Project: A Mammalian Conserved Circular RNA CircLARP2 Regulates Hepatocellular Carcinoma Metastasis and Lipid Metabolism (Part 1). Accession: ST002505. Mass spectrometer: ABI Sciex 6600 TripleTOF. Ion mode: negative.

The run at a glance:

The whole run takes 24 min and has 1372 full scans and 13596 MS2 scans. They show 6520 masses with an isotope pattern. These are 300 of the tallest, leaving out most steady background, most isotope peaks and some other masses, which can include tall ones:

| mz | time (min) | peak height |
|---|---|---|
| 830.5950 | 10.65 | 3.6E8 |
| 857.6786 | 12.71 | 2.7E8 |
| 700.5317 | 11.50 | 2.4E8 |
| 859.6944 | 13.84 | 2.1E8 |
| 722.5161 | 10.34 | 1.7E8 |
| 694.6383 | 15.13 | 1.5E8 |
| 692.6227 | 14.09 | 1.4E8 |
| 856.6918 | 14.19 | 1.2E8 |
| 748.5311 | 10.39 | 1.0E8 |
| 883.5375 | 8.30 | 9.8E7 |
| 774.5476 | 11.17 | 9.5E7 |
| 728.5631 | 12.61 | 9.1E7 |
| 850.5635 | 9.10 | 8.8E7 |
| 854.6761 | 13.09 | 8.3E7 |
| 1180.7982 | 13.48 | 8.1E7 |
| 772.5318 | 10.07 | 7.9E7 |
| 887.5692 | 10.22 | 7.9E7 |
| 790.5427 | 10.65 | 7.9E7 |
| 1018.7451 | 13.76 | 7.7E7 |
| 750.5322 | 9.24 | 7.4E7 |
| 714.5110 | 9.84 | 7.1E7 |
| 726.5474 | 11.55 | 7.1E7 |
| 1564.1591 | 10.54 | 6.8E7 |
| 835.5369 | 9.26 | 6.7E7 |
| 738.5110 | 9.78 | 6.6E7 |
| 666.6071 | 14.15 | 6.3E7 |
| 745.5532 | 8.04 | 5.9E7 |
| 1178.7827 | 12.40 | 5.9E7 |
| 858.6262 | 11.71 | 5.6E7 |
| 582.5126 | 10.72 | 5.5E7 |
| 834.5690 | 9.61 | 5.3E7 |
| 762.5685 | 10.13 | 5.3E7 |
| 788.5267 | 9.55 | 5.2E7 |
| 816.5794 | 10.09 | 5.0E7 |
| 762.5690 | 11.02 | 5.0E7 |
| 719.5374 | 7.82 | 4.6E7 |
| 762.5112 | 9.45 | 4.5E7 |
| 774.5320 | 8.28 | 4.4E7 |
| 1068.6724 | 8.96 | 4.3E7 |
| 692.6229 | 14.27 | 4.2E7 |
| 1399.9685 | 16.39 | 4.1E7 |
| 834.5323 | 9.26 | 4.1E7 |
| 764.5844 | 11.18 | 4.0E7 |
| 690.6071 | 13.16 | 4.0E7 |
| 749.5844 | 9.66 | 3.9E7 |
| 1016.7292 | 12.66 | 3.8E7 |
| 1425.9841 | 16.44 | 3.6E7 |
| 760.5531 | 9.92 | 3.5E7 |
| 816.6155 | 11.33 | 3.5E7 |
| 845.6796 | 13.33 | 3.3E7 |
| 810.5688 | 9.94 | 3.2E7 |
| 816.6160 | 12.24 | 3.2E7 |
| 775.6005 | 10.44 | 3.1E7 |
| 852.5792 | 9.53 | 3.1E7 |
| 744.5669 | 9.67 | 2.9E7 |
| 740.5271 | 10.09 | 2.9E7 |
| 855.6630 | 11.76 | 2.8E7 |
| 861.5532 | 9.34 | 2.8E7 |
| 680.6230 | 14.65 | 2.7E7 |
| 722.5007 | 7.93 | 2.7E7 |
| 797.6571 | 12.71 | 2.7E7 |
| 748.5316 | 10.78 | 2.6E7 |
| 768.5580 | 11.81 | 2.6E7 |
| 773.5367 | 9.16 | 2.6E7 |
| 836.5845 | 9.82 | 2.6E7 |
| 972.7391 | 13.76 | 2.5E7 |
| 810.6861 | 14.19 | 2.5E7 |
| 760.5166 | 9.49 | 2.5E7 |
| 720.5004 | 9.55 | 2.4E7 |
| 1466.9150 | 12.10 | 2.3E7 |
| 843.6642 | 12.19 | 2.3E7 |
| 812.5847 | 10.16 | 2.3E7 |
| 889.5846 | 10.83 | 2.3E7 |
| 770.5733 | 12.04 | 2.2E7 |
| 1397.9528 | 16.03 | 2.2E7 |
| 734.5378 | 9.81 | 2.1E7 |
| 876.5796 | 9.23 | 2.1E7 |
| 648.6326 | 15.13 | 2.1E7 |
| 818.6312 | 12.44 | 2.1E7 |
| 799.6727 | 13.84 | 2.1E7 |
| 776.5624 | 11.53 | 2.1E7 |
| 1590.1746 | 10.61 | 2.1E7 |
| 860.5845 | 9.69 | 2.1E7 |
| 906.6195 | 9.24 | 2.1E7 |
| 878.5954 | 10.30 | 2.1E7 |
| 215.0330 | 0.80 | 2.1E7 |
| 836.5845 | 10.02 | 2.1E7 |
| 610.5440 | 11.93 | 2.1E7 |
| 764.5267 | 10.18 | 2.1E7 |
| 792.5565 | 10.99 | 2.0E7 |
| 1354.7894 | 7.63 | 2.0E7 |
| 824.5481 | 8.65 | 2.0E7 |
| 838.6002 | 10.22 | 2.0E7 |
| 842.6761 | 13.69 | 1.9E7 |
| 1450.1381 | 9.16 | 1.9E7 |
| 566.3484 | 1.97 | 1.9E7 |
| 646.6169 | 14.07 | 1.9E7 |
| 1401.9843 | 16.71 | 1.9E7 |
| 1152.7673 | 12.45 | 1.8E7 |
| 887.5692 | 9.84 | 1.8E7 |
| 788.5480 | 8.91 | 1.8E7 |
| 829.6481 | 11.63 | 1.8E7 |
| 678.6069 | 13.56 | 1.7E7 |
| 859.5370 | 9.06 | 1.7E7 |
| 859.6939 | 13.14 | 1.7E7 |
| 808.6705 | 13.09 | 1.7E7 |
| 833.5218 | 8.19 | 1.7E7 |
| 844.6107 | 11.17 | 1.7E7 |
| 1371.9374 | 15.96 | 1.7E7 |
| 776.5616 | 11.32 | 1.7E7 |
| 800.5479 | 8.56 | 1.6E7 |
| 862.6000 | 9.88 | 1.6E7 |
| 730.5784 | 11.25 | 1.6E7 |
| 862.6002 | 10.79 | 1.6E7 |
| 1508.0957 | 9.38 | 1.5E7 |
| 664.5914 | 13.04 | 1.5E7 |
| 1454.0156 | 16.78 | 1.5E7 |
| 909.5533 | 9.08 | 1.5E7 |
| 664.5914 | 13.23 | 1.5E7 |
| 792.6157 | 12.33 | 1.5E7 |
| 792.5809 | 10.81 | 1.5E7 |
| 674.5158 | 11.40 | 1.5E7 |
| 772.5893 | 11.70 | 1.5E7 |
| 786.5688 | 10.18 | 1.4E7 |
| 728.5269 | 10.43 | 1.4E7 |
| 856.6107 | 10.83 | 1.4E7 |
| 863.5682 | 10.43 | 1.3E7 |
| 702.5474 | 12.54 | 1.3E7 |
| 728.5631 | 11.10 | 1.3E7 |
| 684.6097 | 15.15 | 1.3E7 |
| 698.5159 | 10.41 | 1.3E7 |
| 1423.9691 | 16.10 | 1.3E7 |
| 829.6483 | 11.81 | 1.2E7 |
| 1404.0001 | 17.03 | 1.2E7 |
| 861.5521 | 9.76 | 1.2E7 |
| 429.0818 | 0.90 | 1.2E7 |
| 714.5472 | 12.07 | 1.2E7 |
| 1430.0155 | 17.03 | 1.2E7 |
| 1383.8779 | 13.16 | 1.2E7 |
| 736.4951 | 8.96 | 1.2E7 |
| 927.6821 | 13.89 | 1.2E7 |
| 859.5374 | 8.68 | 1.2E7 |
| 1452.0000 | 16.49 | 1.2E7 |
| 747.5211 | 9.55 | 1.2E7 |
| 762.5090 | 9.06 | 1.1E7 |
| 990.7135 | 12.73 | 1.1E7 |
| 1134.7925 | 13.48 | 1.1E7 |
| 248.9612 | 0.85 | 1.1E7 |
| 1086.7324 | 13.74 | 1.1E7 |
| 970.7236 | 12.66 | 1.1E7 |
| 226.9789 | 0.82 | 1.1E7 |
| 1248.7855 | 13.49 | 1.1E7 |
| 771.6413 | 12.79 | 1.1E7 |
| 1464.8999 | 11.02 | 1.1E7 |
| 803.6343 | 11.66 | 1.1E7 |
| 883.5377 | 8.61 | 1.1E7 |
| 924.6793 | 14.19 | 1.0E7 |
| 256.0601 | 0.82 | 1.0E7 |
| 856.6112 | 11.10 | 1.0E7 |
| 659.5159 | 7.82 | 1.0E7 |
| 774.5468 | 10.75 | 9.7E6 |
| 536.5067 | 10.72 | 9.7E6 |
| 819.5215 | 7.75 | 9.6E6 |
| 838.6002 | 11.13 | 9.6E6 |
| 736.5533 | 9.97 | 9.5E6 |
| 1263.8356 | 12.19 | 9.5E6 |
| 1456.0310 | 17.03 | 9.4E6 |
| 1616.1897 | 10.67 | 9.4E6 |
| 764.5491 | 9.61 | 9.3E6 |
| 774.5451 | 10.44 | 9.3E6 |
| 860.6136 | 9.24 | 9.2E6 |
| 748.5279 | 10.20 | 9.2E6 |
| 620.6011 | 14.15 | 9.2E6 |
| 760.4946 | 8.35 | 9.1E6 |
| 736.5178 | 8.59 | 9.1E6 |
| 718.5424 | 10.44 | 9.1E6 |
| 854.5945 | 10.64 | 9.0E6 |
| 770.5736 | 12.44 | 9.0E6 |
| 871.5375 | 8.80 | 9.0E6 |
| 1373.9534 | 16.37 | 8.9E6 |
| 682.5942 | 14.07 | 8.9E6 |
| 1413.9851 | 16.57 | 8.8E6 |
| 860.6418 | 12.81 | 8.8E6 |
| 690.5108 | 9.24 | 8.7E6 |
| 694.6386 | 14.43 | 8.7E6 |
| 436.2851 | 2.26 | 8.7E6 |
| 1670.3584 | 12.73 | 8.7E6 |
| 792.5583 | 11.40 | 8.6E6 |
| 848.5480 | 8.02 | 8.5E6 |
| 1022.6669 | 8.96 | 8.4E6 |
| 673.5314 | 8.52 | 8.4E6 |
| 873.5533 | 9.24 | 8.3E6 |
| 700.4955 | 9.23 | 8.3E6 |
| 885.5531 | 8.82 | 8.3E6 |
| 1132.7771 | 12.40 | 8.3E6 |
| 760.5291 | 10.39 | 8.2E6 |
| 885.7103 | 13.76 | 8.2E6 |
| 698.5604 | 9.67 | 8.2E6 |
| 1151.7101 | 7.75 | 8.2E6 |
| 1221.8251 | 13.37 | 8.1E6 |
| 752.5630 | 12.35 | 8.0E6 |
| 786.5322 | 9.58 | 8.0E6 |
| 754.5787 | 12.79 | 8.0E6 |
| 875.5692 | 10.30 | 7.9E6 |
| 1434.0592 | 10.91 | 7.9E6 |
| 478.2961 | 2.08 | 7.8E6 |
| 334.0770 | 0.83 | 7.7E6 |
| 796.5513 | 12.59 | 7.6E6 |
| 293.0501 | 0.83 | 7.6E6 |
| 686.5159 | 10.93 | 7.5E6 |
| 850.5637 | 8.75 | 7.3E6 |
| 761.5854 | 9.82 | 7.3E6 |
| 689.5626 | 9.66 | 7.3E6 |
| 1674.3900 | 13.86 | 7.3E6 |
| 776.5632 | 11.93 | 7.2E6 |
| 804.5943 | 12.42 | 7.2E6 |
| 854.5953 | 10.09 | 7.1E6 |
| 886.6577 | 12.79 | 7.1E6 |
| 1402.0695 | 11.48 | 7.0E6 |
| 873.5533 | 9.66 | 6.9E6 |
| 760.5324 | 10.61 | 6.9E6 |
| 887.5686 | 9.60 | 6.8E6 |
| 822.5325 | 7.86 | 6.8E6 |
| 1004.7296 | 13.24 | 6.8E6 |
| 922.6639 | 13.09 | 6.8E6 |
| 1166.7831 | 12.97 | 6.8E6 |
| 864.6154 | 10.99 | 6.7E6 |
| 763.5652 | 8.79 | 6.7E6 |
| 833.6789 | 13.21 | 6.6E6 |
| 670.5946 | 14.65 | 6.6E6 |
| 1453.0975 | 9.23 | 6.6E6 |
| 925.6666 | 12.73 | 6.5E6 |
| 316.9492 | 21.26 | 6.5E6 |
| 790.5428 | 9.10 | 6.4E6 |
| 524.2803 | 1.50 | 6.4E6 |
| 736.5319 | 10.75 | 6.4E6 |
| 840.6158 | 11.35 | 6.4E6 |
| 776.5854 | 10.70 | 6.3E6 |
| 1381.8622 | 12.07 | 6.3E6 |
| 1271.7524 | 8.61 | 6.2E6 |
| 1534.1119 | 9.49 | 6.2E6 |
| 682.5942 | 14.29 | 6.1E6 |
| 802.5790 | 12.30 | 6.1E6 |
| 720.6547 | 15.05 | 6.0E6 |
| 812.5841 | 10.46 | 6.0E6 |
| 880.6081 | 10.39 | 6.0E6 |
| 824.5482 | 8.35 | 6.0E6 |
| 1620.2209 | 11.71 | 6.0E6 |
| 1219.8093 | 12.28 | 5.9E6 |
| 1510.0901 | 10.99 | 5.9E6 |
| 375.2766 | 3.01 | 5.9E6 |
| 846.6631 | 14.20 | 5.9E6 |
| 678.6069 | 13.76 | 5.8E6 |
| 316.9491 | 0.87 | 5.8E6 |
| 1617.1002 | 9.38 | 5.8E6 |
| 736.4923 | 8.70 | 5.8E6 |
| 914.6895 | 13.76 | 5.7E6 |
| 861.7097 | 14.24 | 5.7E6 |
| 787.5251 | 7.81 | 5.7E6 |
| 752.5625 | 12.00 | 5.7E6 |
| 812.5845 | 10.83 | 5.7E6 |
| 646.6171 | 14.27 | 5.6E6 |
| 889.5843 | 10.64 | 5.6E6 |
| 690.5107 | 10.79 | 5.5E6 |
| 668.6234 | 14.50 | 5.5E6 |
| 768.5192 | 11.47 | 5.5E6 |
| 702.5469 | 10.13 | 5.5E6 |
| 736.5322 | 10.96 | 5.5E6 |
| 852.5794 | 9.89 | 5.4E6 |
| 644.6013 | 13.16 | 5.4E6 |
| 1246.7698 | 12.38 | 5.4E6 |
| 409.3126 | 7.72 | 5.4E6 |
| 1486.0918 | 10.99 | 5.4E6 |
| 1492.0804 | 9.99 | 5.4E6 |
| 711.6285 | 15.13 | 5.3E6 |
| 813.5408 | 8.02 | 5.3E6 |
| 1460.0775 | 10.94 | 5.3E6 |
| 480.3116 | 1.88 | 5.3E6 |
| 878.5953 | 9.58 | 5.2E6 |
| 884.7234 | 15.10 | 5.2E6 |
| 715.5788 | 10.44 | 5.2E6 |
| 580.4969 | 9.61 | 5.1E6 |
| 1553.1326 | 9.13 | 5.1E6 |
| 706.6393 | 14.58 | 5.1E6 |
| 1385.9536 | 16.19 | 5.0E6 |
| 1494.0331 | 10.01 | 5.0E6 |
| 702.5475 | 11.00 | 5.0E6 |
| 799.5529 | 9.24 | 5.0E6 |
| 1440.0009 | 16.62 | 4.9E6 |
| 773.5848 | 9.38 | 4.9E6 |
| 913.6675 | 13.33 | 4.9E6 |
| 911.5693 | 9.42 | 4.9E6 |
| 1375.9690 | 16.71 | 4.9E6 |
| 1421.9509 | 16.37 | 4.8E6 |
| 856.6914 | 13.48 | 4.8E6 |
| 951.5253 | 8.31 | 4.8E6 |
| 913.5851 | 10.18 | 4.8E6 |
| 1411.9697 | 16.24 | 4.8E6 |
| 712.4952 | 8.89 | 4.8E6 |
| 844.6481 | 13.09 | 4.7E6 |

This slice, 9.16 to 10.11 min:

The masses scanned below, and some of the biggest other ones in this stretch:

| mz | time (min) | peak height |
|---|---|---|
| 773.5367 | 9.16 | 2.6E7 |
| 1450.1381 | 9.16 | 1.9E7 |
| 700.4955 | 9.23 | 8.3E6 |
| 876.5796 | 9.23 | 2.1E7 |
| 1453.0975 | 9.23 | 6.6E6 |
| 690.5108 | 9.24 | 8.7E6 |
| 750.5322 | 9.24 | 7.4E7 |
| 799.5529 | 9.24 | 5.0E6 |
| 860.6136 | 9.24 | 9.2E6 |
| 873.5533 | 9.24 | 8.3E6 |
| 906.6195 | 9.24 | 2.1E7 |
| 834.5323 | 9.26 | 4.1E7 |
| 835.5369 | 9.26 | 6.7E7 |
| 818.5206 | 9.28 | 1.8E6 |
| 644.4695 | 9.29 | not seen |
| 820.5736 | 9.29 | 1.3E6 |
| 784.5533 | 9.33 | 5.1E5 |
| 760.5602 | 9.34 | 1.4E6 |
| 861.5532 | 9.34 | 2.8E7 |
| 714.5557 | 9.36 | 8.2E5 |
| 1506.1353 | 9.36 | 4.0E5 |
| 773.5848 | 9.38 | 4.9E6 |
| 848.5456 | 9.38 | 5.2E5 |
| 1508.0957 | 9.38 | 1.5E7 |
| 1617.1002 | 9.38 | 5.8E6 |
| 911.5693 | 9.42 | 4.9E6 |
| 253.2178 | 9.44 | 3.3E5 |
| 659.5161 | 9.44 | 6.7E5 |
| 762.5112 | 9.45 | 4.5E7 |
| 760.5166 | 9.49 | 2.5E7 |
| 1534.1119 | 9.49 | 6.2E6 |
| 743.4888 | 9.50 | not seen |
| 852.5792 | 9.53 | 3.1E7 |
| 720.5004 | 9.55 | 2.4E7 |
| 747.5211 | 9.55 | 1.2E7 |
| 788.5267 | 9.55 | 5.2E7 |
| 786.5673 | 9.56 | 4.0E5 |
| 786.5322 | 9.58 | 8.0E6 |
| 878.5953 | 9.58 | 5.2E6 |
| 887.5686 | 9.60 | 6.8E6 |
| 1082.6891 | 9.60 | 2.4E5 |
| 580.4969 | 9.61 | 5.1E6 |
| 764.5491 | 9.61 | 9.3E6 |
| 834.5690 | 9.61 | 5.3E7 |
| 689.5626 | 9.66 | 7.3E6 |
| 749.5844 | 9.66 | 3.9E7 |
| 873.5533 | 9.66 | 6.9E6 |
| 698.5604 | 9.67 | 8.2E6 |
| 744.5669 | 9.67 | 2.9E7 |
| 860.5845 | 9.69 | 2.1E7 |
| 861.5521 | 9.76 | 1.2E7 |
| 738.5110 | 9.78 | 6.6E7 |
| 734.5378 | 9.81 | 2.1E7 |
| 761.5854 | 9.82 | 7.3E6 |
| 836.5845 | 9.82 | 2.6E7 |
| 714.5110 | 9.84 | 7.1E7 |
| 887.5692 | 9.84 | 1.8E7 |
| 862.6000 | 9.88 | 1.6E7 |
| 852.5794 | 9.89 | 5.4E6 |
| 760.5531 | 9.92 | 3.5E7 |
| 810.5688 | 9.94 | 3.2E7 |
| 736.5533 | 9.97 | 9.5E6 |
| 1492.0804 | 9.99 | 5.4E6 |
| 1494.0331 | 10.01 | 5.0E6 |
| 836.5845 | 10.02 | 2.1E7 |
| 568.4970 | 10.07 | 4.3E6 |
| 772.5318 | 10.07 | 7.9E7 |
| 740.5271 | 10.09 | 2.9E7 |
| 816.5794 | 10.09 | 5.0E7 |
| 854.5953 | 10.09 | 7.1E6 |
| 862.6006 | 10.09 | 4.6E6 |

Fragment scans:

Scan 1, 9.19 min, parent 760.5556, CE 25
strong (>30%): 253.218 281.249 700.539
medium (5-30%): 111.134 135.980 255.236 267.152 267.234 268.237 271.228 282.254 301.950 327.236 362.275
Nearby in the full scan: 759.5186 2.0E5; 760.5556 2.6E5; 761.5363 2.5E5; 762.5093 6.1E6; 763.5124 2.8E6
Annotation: Assigned ions: 281.249 C18H33O2-, 271.228 C16H31O3-, 253.218 C16H29O2-. Ion C41H79NO9P-, likely [M+HCOO]- of C40H78NO7P; structure open.

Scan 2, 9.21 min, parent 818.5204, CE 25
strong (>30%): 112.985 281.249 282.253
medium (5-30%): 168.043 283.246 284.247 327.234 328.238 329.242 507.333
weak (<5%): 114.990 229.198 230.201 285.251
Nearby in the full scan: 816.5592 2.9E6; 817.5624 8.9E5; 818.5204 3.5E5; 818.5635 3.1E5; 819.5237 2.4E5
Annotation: Ion formula C40H78NNaO12P-; adduct and structure open. Another ion of the same compound would help confirm this.

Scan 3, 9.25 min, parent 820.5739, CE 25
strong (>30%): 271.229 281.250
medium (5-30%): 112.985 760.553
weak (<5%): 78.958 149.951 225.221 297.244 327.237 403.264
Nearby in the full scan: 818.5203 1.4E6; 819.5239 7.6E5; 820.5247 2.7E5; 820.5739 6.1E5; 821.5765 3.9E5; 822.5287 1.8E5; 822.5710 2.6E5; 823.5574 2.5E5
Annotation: Peaks explained: 760.553 C41H79NO9P-, 281.250 C18H33O2-, 271.229 C16H31O3-. Tentatively the lipid PC 34:1;O (C42H82NO9P, [M+HCOO]-).

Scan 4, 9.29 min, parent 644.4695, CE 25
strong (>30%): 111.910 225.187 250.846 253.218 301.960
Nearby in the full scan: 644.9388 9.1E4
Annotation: Ion formula C35H67NO7P-; adduct and structure open. A better scan would help confirm this.

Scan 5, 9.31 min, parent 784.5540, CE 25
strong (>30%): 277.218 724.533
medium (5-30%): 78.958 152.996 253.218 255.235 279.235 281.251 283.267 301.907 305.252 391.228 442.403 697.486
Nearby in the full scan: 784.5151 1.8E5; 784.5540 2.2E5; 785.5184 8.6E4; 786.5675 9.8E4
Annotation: Fragments: 724.533 C41H75NO7P-, 277.218 C18H29O2-, 253.218 C16H29O2-, 152.996 C3H6O5P-. Tentatively the lipid PC O-34:4 (C42H78NO7P, [M+HCOO]-).

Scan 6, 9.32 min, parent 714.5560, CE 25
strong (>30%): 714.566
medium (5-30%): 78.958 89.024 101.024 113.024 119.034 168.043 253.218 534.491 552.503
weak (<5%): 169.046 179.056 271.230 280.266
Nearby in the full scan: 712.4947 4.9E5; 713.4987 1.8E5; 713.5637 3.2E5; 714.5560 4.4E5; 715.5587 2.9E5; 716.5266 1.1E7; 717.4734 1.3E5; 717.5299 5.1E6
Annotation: Precursor loses C6H10O5 to 552.503, C6H12O6 to 534.491.

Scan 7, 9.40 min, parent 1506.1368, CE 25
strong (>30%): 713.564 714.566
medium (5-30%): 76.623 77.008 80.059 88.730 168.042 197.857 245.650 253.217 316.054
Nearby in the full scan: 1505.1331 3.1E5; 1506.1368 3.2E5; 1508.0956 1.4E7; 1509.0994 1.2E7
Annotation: Ion formula probably C86H159N2O14P2-. Another ion of the same compound would help confirm this. Some main peaks are unassigned, so the spectrum may be mixed.

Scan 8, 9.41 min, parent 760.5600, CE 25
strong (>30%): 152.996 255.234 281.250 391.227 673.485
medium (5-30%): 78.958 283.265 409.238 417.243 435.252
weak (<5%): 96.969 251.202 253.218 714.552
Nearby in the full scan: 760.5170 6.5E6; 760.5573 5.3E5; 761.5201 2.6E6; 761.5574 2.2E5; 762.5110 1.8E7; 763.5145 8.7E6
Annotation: Ion formula probably C41H78NO11-. Another ion of the same compound would help confirm this. The spectrum may be mixed.

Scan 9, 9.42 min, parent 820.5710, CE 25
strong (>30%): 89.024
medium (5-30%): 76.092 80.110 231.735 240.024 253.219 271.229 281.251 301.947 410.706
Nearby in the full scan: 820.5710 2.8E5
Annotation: Ion formula probably C43H83NO11P-. A better scan would help confirm this.

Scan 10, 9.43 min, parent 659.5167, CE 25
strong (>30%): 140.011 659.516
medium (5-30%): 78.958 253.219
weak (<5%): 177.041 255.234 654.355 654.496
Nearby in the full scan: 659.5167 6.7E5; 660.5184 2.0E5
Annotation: Assigned product ions: 255.234 C16H31O2-, 253.219 C16H29O2-, 140.011 C2H7NO4P-. Ion C36H72N2O6P-, likely [M-H]- of C36H73N2O6P; structure open.

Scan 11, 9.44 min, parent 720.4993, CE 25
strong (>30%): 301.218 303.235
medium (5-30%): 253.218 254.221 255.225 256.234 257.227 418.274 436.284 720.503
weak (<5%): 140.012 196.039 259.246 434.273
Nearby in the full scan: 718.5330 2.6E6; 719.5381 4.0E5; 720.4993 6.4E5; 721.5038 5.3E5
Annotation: Fragments: 436.284 C21H43NO6P-, 303.235 C20H31O2-, 301.218 C20H29O2-, 253.218 C16H29O2-. Likely the lipid PE O-36:6 (C41H72NO7P, [M-H]-).

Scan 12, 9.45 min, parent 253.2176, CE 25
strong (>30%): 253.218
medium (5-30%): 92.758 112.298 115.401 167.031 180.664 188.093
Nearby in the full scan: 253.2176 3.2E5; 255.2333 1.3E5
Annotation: Ion formula probably C16H29O2-. Possibly formed in the source.

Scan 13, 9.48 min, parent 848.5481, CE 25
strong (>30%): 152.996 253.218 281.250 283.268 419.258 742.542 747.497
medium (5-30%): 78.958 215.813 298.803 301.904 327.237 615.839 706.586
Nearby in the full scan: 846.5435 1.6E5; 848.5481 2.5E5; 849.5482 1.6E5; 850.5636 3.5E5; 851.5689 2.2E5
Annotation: Ion formula probably C47H79NO10P-. A better scan would help confirm this.

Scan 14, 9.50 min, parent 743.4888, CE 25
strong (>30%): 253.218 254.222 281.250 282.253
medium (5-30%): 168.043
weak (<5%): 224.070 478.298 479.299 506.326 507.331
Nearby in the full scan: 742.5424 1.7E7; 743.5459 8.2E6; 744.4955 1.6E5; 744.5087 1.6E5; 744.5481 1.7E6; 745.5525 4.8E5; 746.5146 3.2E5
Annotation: Assigned ions: 281.250 C18H33O2-, 253.218 C16H29O2-. Ion formula probably C40H72O10P-.

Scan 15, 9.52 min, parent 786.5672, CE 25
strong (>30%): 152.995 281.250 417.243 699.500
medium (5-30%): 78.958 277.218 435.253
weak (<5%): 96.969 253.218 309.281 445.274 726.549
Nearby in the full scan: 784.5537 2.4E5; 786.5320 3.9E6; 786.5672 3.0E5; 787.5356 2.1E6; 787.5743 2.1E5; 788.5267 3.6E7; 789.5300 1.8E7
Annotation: Fragment formulas: 699.500 C39H72O8P-, 417.243 C21H38O6P-, 281.250 C18H33O2-, 152.995 C3H6O5P-. Likely the lipid PS O-37:2 (C43H82NO9P, [M-H]-). The spectrum may be mixed.

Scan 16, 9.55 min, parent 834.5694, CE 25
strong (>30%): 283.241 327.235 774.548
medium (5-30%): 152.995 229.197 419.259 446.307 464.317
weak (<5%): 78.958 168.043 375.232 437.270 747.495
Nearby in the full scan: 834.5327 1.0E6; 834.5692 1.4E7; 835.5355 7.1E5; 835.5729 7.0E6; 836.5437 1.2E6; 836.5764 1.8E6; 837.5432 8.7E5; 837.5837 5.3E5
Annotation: Peaks explained: 774.548 C45H77NO7P-, 464.317 C23H47NO6P-, 419.259 C21H40O6P-, 327.235 C22H31O2-. Likely the lipid PC O-38:7 (C46H80NO7P, [M+HCOO]-).

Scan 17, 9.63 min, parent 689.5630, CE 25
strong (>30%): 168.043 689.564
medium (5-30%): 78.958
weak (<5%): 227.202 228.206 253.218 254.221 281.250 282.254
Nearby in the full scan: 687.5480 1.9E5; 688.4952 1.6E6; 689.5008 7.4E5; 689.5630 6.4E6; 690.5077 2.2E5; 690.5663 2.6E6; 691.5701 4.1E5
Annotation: Fragments: 253.218 C16H29O2-, 227.202 C14H27O2-, 168.043 C4H11NO4P-. Ion C38H78N2O6P-, likely [M-H]- of C38H79N2O6P; structure open.

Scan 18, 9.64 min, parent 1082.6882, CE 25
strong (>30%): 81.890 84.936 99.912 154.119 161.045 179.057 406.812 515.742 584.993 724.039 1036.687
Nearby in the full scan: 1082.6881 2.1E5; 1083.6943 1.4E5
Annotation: Fragments: 179.057 C6H11O6-, 161.045 C6H9O5-. Ion formula probably C54H100NO20-. Some main peaks are unassigned, so the spectrum may be mixed.

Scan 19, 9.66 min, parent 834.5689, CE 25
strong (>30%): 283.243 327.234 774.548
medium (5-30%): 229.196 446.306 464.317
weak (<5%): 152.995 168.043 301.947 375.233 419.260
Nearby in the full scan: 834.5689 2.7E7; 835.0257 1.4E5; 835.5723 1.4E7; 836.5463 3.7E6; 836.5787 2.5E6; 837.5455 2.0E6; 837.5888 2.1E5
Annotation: Fragments: 774.548 C45H77NO7P-, 327.234 C22H31O2-. Likely the lipid PC O-38:7 (C46H80NO7P, [M+HCOO]-).

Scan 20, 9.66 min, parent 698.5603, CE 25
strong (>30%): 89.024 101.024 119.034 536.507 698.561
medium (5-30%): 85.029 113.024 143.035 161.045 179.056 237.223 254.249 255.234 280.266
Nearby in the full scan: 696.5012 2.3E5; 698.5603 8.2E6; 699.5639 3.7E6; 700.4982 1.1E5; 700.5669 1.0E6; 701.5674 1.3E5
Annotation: Peaks explained: 536.507 C34H66NO3-, 280.266 C18H34NO-, 255.234 C16H31O2-, 179.056 C6H11O6-. Ion C40H76NO8-, likely [M-H]- of C40H77NO8; structure open.

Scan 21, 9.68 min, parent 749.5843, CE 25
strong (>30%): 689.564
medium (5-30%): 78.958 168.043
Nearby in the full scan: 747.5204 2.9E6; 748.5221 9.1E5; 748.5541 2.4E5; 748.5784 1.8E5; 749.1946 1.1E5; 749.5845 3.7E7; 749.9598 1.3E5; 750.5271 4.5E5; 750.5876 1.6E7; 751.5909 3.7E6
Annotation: Fragment formulas: 689.564 C38H78N2O6P-, 168.043 C4H11NO4P-. Ion C40H82N2O8P-, likely [M+HCOO]- of C39H81N2O6P; structure open.

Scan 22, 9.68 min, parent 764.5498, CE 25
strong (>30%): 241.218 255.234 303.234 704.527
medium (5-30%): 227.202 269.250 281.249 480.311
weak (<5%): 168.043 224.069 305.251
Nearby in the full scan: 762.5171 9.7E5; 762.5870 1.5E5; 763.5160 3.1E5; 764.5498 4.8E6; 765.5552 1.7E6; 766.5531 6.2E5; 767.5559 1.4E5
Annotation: Assigned ions: 704.527 C38H75NO8P-, 255.234 C16H31O2-, 241.218 C15H29O2-. The fragments point to phosphatidylcholine: PC 15:0_16:0, C39H78NO8P, [M+HCOO]-.

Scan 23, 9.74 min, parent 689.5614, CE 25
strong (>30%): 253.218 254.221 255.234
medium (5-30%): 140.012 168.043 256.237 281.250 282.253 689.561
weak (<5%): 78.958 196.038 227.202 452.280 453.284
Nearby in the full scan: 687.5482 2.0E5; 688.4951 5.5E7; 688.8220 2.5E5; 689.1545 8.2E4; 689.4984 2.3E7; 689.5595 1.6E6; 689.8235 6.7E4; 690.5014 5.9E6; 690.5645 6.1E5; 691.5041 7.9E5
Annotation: Appears at about the same time as scan 21, which has this ion among its fragments, so it may be a piece broken off in the ion source. From this scan alone: Ion formula probably C38H78N2O6P-. Another ion of the same compound would help confirm this. The spectrum may be mixed.

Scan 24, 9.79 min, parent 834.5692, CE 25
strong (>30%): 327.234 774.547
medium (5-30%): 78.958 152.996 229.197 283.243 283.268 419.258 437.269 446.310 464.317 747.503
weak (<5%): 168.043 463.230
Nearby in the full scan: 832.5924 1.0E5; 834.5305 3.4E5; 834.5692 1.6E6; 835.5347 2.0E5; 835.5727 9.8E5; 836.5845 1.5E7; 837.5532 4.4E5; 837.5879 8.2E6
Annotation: Fragment formulas: 774.547 C45H77NO7P-, 327.234 C22H31O2-. Likely the lipid PC O-38:7 (C46H80NO7P, [M+HCOO]-).

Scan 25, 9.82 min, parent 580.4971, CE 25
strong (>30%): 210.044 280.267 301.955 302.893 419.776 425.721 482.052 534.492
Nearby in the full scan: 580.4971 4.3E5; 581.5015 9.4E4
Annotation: Ion formula probably C35H66NO5-. Some main peaks are unassigned, so the spectrum may be mixed.

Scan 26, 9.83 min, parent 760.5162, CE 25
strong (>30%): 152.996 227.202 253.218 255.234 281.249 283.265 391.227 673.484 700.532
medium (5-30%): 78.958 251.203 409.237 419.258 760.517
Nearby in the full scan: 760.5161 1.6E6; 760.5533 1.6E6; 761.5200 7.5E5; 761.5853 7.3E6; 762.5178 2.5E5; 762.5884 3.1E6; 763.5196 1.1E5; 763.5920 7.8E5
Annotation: Assigned product ions: 673.484 C37H70O8P-, 255.234 C16H31O2-, 253.218 C16H29O2-, 227.202 C14H27O2-. Ion formula C40H75NO10P-; adduct and structure open. Likely class: Glycerophospholipids.

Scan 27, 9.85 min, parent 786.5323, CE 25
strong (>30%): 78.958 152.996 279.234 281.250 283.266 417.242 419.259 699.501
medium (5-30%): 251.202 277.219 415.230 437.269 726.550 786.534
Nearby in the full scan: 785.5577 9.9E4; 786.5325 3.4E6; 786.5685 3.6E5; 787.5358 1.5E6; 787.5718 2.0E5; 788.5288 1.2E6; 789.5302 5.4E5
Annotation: Comes out with scan 22, and together they fit one molecule, C39H78NO8P, as [M+HCOO]- there and [M-H+HCOONa]- here. Without that clue: Assigned product ions: 699.501 C39H72O8P-, 419.259 C21H40O6P-, 283.266 C18H35O2-, 281.250 C18H33O2-, 279.234 C18H31O2-, 152.996 C3H6O5P-. phosphatidylserine; PS 36:2; C42H78NO10P; [M-H]-.

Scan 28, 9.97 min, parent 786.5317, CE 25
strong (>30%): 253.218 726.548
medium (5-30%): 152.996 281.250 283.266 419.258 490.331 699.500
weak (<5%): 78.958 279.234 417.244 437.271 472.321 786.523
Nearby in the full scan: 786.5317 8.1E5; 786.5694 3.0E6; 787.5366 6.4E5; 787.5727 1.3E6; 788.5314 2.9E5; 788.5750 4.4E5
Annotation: This mass peaks at the same time as that of scan 22, and the two masses fit one molecule, C39H78NO8P, as [M+HCOO]- there and [M-H+HCOONa]- here. From this scan alone: Assigned product ions: 699.500 C39H72O8P-, 281.250 C18H33O2-, 253.218 C16H29O2-, 152.996 C3H6O5P-. Ion formula probably C42H77NO10P-. The spectrum may be mixed.

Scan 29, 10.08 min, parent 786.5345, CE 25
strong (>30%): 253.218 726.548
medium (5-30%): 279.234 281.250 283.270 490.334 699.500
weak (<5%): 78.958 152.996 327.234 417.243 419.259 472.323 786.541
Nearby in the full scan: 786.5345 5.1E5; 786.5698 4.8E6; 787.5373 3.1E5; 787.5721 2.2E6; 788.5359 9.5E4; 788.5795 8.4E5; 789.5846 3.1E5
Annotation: This mass peaks at the same time as that of scan 22, and the two masses fit one molecule, C39H78NO8P, as [M+HCOO]- there and [M-H+HCOONa]- here. From this scan alone: Assigned ions: 281.250 C18H33O2-, 279.234 C18H31O2-, 253.218 C16H29O2-. Ion formula probably C42H77NO10P-. The spectrum may be mixed.

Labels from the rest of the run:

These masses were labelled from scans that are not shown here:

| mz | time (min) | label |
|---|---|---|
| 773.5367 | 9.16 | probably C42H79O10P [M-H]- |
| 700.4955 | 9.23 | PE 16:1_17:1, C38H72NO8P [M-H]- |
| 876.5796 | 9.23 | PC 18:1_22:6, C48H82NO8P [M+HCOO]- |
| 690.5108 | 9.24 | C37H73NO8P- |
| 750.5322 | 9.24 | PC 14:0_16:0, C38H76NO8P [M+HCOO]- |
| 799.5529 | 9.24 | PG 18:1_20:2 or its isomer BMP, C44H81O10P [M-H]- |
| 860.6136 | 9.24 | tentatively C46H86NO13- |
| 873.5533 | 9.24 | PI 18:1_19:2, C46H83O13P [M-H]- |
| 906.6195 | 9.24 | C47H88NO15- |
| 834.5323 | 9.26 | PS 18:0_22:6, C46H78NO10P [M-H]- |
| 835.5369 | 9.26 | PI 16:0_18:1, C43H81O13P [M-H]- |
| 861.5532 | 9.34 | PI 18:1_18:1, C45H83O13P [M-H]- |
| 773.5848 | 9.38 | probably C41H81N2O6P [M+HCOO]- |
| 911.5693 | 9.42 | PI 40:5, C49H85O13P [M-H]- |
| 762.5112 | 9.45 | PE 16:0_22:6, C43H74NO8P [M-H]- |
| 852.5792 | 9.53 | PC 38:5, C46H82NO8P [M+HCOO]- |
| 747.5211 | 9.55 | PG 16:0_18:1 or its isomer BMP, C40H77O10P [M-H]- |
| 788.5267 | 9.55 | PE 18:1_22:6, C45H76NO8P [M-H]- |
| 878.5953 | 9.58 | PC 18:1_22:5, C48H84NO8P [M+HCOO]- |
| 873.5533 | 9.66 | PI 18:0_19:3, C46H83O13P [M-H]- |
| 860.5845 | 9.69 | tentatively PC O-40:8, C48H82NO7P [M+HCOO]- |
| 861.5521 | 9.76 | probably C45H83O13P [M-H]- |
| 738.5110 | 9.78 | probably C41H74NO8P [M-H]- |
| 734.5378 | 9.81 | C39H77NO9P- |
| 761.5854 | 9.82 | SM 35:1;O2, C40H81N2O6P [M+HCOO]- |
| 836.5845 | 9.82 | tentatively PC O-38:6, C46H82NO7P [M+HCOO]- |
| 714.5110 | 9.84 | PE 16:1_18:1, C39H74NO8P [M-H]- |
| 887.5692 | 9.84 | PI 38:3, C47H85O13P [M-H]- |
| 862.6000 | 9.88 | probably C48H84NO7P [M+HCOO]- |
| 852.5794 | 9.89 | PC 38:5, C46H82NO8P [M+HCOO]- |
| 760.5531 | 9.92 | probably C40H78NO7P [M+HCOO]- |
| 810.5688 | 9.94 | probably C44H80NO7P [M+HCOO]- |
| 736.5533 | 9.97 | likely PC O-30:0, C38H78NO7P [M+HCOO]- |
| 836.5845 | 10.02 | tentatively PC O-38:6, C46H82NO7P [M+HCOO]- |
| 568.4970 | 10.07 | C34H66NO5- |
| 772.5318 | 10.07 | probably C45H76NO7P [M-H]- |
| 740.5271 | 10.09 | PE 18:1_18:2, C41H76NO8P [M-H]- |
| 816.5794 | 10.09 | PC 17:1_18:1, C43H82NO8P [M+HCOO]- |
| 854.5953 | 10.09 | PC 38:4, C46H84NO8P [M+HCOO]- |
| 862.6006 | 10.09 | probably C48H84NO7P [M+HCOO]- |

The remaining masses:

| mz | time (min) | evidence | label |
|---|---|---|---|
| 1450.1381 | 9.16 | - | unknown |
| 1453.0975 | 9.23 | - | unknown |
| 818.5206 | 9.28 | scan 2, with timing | probably [M+HCOO+HCOONa]- of the molecule that gives 750.5322 (PC 14:0_16:0) |
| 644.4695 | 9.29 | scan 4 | probably C35H67NO7P- (not in the survey scan, so doubtful) |
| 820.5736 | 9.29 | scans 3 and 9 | tentatively PC 34:1;O, C42H82NO9P [M+HCOO]- |
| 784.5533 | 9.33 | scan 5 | tentatively PC O-34:4, C42H78NO7P [M+HCOO]- |
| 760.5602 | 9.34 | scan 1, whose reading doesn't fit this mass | unknown |
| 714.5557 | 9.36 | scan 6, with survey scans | probably an isotope peak of 713.5641 |
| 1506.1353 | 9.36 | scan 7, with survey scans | probably an isotope peak of 1505.1329, and not the ion that its scan alone suggests |
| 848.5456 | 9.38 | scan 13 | tentatively C47H79NO10P- |
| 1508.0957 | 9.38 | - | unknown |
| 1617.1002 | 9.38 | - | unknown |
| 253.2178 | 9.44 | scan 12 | tentatively C16H29O2- |
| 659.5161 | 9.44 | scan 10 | probably C36H73N2O6P [M-H]- |
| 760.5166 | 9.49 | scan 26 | C40H75NO10P- |
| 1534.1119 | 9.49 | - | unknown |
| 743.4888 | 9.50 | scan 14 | tentatively C40H72O10P- (not in the survey scan, so doubtful) |
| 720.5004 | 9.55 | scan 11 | likely PE O-36:6, C41H72NO7P [M-H]- |
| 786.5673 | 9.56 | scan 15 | likely PS O-37:2, C43H82NO9P [M-H]- (the spectrum may be mixed) |
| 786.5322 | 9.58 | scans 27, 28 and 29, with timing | PS 36:2, C42H78NO10P [M-H]-, though it may just be [M-H+HCOONa]- of the molecule that gives 764.5491 (PC 15:0_16:0) |
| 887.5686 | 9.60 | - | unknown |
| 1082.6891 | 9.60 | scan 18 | tentatively C54H100NO20- (the spectrum may be mixed) |
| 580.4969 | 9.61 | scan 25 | tentatively C35H66NO5- (the spectrum may be mixed) |
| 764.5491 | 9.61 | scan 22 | PC 15:0_16:0, C39H78NO8P [M+HCOO]- |
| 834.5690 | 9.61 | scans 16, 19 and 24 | likely PC O-38:7, C46H80NO7P [M+HCOO]- |
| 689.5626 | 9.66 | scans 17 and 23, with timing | C38H78N2O6P-, probably an in-source fragment of the molecule that gives 749.5844 (C39H81N2O6P) |
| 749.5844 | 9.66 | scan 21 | probably C39H81N2O6P [M+HCOO]- |
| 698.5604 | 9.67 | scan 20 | probably C40H77NO8 [M-H]- |
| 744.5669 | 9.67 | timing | probably [M+HCOO]- of the molecule that gives 698.5604 (C40H77NO8) |
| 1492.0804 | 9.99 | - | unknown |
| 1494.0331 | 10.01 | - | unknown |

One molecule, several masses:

- At 9.24 min, 2 masses probably come from one molecule, PC 14:0_16:0 (C38H76NO8P): 750.5322 [M+HCOO]- and 818.5206 [M+HCOO+HCOONa]-.
- At 9.66 min, 2 masses probably come from one molecule, C39H81N2O6P: 749.5844 [M+HCOO]- and 689.5626 fragment.
- At 9.67 min, 2 masses probably come from one molecule, C40H77NO8: 698.5604 [M-H]- and 744.5669 [M+HCOO]-.